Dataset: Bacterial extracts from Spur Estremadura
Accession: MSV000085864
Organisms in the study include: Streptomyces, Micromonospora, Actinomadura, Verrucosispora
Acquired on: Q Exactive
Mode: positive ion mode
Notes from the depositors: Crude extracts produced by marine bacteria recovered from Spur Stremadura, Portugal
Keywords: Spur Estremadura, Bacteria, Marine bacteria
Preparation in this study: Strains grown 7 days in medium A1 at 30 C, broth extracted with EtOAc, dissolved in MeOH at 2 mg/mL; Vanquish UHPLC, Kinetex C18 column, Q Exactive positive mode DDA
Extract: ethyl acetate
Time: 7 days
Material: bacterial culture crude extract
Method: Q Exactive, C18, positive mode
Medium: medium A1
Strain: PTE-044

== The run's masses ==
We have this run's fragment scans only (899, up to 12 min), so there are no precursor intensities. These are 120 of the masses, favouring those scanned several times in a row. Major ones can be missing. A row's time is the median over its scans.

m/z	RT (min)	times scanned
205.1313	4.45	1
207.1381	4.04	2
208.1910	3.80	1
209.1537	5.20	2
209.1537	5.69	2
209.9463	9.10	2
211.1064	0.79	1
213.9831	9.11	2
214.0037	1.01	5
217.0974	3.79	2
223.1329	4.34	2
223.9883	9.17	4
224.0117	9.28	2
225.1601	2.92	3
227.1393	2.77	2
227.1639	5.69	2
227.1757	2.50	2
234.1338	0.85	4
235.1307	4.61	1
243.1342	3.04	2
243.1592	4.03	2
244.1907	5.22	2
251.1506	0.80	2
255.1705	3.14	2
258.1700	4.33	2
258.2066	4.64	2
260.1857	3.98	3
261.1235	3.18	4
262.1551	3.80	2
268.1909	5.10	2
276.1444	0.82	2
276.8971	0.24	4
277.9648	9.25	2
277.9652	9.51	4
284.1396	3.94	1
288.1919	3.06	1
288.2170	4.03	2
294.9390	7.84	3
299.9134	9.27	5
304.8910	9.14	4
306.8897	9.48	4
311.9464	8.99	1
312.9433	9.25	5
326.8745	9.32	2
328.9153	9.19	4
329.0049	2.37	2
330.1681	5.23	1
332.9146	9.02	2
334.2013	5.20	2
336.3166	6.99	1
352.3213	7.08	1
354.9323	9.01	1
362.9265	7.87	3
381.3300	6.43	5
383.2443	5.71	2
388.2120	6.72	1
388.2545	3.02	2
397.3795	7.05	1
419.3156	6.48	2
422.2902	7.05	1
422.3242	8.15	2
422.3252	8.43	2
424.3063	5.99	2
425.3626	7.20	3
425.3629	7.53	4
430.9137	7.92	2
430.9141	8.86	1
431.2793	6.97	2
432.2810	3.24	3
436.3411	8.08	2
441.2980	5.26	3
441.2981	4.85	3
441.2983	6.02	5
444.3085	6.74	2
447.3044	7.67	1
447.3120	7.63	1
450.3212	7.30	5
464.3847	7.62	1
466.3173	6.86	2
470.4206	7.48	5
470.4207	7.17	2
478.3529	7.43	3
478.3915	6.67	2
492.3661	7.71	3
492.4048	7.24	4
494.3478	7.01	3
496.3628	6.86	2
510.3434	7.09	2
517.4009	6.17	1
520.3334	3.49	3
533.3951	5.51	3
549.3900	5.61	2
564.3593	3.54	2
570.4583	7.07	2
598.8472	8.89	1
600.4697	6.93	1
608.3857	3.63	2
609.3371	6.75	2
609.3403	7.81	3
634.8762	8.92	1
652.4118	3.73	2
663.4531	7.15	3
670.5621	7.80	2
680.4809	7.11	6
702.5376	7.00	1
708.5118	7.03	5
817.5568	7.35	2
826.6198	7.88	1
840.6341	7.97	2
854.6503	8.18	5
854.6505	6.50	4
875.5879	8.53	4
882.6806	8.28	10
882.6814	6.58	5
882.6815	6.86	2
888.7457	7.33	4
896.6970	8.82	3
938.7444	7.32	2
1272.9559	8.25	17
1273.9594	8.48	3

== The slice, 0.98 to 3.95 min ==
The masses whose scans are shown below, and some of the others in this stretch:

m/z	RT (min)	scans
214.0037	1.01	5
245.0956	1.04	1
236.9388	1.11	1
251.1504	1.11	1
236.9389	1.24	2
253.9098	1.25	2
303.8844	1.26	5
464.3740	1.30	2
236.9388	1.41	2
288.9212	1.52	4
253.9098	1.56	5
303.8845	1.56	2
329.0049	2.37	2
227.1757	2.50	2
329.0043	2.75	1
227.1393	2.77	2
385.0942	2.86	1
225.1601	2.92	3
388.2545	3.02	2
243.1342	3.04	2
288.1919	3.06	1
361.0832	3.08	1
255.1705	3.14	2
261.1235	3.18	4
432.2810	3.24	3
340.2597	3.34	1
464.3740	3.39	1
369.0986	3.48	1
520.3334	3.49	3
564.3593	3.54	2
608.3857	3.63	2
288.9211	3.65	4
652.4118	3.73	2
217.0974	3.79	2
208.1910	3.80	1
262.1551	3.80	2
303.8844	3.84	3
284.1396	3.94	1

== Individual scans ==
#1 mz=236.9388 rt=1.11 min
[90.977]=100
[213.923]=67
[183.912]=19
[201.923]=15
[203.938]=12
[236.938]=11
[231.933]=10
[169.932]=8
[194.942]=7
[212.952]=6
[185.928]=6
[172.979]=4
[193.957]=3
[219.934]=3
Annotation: Likely inorganic or metal-containing ion. (p = 0.80)

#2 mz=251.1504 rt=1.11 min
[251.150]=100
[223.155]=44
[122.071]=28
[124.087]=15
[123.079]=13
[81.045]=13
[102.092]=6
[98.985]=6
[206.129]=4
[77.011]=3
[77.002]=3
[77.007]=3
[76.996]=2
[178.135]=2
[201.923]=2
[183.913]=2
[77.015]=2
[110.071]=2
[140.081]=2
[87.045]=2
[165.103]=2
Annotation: C12H19N4O2+; most likely C12H18N4O2 as [M+H]+. No structure assigned. (p = 0.73).
Annotated peaks: 81.045: C4H5N2+; 102.092: C5H12NO+; 110.071: C5H8N3+; 122.071: C6H8N3+; 123.079: C6H9N3+•; 124.087: C6H10N3+; 140.081: C6H10N3O+; 178.135: C10H16N3+ (C2H3NO2 lost); 206.129: C11H16N3O+ (CH3NO lost); 223.155: C11H19N4O+ (CO lost); 251.150: C12H19N4O2+ (precursor)
Candidates for C12H18N4O2 [M+H]+, with the chance of each: CC(=CCCO)N(C=O)Cc1cnc(C)nc1N, p=0.19; CCC(=O)C(C)N(C=O)Cc1cnc(C)nc1N (in silico), p=0.09; something else, p=0.72

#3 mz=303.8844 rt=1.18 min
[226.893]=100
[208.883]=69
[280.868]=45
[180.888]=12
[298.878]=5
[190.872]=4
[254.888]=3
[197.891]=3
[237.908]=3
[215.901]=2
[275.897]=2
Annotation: Likely inorganic or metal-containing ion. (p = 0.80)

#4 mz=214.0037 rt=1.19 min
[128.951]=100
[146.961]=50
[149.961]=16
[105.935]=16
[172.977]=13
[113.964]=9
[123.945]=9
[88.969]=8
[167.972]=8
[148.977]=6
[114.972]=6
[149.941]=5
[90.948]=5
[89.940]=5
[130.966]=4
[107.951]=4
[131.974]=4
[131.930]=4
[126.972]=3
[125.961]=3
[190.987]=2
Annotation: Likely inorganic or metal-containing ion. (p = 0.80)

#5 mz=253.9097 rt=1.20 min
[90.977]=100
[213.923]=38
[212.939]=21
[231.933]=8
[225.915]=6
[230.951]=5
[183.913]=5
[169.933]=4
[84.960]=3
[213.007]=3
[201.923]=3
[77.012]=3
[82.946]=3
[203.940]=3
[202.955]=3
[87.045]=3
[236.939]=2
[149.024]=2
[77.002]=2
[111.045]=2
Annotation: Likely inorganic or metal-containing ion. (p = 0.80)

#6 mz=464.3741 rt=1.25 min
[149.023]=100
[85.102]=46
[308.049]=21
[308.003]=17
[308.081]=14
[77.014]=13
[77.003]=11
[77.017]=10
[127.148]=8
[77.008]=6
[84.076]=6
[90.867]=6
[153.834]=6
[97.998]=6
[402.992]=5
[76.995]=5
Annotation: C28H50NO4+; most likely C28H46O4 as [M+NH4]+. No structure assigned. (p = 0.80). Class: Benzene and substituted derivatives.
Annotated peaks: 85.102: C6H13+; 127.148: C9H19+; 149.023: C8H5O3+
Candidates for C28H46O4 [M+NH4]+, with the chance of each: Didecyl phthalate, CCCCCCCCCCOC(=O)c1ccccc1C(=O)OCCCCCCCCCC, p=0.20; 2-(15-methyl-6-propylhexadecan-7-yl)oxycarbonylbenzoic acid, CCCCCC(CCC)C(CCCCCCCC(C)C)OC(=O)c1ccccc1C(=O)O, p=0.03; something else, p=0.77

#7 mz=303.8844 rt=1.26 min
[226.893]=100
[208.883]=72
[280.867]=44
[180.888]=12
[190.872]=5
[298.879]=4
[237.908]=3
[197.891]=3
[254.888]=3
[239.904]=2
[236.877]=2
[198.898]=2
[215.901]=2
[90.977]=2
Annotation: Likely inorganic or metal-containing ion. (p = 0.80)

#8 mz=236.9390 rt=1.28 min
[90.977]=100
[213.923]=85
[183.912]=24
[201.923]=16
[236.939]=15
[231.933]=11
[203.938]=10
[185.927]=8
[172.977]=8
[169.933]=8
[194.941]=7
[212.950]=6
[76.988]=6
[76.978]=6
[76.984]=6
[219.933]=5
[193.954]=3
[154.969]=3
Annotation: Likely inorganic or metal-containing ion. (p = 0.80)

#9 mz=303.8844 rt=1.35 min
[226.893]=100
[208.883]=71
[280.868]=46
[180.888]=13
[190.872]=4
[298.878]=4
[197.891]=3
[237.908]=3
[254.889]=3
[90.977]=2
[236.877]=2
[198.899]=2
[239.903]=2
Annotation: Likely inorganic or metal-containing ion. (p = 0.80)

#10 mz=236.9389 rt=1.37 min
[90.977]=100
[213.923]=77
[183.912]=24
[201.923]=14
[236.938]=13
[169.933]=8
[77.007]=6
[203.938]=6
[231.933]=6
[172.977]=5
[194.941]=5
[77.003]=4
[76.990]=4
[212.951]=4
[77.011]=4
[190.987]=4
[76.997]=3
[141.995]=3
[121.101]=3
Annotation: Likely inorganic or metal-containing ion. (p = 0.80)

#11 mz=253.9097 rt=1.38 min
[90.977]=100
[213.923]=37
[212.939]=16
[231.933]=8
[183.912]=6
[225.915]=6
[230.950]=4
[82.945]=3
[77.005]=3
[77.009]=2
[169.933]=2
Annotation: Likely inorganic or metal-containing ion. (p = 0.80)

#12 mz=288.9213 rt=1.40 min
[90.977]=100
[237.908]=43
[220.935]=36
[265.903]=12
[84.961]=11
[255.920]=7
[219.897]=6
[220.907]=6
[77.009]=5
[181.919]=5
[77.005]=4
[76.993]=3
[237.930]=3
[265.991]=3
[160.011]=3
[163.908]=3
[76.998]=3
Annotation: Likely inorganic or metal-containing ion. (p = 0.80)

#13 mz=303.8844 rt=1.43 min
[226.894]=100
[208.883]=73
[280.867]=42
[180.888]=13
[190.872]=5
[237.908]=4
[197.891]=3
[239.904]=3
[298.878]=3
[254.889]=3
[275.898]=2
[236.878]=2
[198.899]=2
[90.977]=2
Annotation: Likely inorganic or metal-containing ion. (p = 0.80)

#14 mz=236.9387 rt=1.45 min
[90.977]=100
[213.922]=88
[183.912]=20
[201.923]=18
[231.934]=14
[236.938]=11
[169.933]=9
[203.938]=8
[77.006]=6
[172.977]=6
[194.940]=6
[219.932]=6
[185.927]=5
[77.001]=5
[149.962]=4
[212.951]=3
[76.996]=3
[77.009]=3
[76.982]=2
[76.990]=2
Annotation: Likely inorganic or metal-containing ion. (p = 0.80)

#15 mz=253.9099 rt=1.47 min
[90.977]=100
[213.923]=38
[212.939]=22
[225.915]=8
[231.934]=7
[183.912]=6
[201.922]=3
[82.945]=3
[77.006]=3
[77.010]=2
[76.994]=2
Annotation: Likely inorganic or metal-containing ion. (p = 0.80)

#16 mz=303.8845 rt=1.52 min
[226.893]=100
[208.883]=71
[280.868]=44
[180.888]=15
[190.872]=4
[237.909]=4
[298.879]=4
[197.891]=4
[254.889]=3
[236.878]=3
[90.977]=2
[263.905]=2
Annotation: Likely inorganic or metal-containing ion. (p = 0.80)

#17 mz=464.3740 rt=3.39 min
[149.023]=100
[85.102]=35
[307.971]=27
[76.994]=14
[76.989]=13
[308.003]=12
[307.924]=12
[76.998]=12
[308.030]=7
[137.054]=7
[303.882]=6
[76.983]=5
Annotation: C28H50NO4+; most likely C28H46O4 as [M+NH4]+. No structure assigned. (p = 0.76). Class: Benzene and substituted derivatives.
Annotated peaks: 85.102: C6H13+; 149.023: C8H5O3+
Candidates for C28H46O4 [M+NH4]+, with the chance of each: Didecyl phthalate, CCCCCCCCCCOC(=O)c1ccccc1C(=O)OCCCCCCCCCC, p=0.18; something else, p=0.82

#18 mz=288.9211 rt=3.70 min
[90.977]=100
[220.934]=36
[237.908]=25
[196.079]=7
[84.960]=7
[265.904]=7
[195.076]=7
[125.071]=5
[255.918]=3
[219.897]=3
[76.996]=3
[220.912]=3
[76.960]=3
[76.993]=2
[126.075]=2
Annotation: Likely inorganic or metal-containing ion. (p = 0.80)

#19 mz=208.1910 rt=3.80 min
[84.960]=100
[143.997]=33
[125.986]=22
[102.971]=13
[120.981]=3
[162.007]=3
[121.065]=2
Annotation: Best ion formula, uncertain: C10H26NO3+. This spectrum alone may not be enough to confirm it. Much of the strong signal is not assigned to this ion.

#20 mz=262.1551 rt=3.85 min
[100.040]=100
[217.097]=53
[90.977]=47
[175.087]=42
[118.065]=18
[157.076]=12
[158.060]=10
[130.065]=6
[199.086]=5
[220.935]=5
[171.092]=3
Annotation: Best ion formula, uncertain: C14H20N3O2+. Another ion of the same compound would help confirm this. (p = 0.72).
Annotated peaks: 100.040: C4H6NO2+; 118.065: C8H8N+; 130.065: C9H8N+; 157.076: C10H9N2+; 158.060: C10H8NO+; 175.087: C10H11N2O+ (C4H9NO lost); 199.086: C12H11N2O+; 217.097: C12H13N2O2+ (C2H7N lost)

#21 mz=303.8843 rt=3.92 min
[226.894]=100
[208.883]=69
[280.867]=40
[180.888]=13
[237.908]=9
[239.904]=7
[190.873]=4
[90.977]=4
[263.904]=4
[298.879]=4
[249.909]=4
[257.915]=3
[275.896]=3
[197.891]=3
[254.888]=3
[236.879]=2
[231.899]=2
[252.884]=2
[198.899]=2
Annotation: Likely inorganic or metal-containing ion. (p = 0.80)

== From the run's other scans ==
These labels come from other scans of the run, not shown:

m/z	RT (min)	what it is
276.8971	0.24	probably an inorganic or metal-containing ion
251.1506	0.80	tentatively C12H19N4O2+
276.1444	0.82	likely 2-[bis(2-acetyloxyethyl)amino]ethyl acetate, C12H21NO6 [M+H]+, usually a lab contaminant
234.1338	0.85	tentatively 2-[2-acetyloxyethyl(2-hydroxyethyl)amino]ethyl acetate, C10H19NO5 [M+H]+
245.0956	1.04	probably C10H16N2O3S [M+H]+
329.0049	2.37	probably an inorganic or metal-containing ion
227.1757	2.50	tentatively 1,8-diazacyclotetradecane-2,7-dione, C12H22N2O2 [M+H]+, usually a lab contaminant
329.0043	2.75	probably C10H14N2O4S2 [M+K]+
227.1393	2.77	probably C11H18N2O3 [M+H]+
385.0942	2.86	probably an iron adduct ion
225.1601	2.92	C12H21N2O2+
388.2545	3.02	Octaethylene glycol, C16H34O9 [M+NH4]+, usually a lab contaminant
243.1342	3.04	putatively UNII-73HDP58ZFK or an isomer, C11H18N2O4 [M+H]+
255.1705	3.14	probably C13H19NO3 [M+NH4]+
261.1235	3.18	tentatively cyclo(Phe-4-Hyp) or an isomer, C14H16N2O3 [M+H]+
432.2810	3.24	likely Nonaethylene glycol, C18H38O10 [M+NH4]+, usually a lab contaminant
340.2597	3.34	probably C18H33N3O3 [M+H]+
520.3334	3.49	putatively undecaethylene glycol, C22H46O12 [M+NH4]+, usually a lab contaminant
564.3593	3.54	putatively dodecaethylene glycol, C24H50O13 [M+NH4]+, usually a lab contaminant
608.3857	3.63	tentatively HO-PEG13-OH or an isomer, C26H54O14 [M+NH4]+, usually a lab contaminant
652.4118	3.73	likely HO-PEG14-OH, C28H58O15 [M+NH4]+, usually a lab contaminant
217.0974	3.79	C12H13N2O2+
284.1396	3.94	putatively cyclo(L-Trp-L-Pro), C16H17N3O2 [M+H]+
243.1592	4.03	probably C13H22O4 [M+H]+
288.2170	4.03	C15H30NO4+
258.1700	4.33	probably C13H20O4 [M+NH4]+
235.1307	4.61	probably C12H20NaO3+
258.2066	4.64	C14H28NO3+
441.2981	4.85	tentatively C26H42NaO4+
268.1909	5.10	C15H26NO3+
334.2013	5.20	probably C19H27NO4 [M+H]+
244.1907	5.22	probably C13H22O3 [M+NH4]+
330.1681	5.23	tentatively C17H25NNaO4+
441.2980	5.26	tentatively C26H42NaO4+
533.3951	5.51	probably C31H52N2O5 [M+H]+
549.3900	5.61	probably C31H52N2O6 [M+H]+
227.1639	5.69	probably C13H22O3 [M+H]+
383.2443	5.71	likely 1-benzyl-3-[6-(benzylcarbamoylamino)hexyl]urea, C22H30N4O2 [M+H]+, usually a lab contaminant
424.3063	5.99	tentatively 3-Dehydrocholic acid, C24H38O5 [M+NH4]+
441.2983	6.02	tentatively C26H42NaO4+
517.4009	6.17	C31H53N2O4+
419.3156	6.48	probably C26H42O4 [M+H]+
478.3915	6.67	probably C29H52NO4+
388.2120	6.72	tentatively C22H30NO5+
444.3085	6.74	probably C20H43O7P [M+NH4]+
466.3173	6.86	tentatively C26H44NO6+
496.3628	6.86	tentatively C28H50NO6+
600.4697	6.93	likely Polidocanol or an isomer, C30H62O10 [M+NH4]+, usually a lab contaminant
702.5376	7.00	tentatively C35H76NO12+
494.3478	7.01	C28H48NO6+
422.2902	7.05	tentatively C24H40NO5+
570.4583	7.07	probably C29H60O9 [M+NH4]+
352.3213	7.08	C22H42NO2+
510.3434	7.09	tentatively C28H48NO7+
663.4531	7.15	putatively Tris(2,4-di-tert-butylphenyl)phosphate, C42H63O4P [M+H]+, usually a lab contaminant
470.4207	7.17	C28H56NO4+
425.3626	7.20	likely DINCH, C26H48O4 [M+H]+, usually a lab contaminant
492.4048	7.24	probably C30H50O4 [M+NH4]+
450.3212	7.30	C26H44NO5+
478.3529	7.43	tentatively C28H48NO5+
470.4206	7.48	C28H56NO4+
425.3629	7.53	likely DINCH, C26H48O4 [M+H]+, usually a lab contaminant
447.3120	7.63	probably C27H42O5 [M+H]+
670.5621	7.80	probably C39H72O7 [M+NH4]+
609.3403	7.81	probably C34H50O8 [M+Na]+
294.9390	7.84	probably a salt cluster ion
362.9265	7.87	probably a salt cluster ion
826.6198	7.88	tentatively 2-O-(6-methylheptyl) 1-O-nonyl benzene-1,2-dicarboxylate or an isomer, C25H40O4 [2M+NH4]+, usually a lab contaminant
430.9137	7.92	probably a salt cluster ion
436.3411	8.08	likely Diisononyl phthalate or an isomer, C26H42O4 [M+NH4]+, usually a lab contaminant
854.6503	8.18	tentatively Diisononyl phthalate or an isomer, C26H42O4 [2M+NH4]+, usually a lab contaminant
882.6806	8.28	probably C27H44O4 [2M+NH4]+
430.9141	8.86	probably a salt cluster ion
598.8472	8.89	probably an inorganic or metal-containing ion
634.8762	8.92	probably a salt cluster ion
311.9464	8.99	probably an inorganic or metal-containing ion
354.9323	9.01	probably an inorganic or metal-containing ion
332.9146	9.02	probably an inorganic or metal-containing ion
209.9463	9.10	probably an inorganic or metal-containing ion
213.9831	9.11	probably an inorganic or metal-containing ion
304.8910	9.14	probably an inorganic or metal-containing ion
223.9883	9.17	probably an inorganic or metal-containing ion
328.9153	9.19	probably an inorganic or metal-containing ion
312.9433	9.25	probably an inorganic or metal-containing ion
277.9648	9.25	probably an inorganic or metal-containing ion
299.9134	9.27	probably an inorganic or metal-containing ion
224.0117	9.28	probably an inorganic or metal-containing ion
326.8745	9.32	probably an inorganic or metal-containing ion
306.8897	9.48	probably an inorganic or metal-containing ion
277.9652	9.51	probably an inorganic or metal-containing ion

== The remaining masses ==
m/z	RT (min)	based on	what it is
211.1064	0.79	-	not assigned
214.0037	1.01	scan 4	probably an inorganic or metal-containing ion
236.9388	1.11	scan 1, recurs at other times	probably an inorganic or metal-containing ion (perhaps background, or a peak's tail)
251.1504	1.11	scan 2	probably C12H18N4O2 [M+H]+
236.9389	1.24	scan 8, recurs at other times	probably an inorganic or metal-containing ion (perhaps background, or a peak's tail)
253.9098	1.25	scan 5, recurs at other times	probably an inorganic or metal-containing ion (perhaps background, or a peak's tail)
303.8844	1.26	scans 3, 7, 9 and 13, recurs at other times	probably an inorganic or metal-containing ion (perhaps background, or a peak's tail)
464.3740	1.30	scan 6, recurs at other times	probably C28H46O4 [M+NH4]+ (perhaps background, or a peak's tail)
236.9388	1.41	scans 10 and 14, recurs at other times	probably an inorganic or metal-containing ion (perhaps background, or a peak's tail)
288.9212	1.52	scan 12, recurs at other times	probably an inorganic or metal-containing ion (perhaps background, or a peak's tail)
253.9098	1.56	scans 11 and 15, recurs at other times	probably an inorganic or metal-containing ion (perhaps background, or a peak's tail)
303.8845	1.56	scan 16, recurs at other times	probably an inorganic or metal-containing ion (perhaps background, or a peak's tail)
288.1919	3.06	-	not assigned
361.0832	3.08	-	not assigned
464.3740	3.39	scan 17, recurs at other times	probably C28H46O4 [M+NH4]+ (perhaps background, or a peak's tail)
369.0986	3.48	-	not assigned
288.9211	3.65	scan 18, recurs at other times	probably an inorganic or metal-containing ion (perhaps background, or a peak's tail)
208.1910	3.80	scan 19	tentatively C10H26NO3+ (the spectrum may be mixed)
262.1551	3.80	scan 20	tentatively C14H20N3O2+
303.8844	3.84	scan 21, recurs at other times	probably an inorganic or metal-containing ion (perhaps background, or a peak's tail)
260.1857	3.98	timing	probably [M+NH4]+ of the molecule that gives 243.1592 (C13H22O4)
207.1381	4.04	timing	probably [M+H-2H2O]+ of the molecule that gives 243.1592 (C13H22O4)
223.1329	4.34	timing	probably [M+H-H2O]+ of the molecule that gives 258.1700 (C13H20O4)
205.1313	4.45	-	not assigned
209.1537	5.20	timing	probably [M+H-H2O]+ of the molecule that gives 244.1907 (C13H22O3)
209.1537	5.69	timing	probably [M+H-H2O]+ of the molecule that gives 227.1639 (C13H22O3)
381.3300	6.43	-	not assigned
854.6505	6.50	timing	probably [2M+NH4]+ of the molecule that gives 419.3156 (C26H42O4)
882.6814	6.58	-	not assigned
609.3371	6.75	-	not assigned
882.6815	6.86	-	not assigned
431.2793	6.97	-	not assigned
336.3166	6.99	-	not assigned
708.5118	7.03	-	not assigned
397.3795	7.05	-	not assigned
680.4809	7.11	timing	probably [M+NH4]+ of the molecule that gives 663.4531 (putatively Tris(2,4-di-tert-butylphenyl)phosphate), usually a lab contaminant
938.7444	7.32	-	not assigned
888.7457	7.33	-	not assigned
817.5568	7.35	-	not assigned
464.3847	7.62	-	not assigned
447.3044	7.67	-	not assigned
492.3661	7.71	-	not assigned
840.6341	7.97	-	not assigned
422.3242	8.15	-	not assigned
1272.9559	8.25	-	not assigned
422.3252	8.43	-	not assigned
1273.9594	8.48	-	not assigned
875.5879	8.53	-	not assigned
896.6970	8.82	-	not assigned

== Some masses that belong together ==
- At 4.03 min, 3 masses probably come from one molecule, C13H22O4: 243.1592 [M+H]+, 260.1857 [M+NH4]+ and 207.1381 [M+H-2H2O]+.
- At 4.33 min, 2 masses probably come from one molecule, C13H20O4: 258.1700 [M+NH4]+ and 223.1329 [M+H-H2O]+.
- At 5.22 min, 2 masses probably come from one molecule, C13H22O3: 244.1907 [M+NH4]+ and 209.1537 [M+H-H2O]+.
- At 5.69 min, 2 masses probably come from one molecule, C13H22O3: 227.1639 [M+H]+ and 209.1537 [M+H-H2O]+.
- At 6.48 min, 2 masses probably come from one molecule, C26H42O4: 419.3156 [M+H]+ and 854.6505 [2M+NH4]+.
- At 7.15 min, 2 masses probably come from one molecule, putatively Tris(2,4-di-tert-butylphenyl)phosphate (C42H63O4P), usually a lab contaminant: 663.4531 [M+H]+ and 680.4809 [M+NH4]+.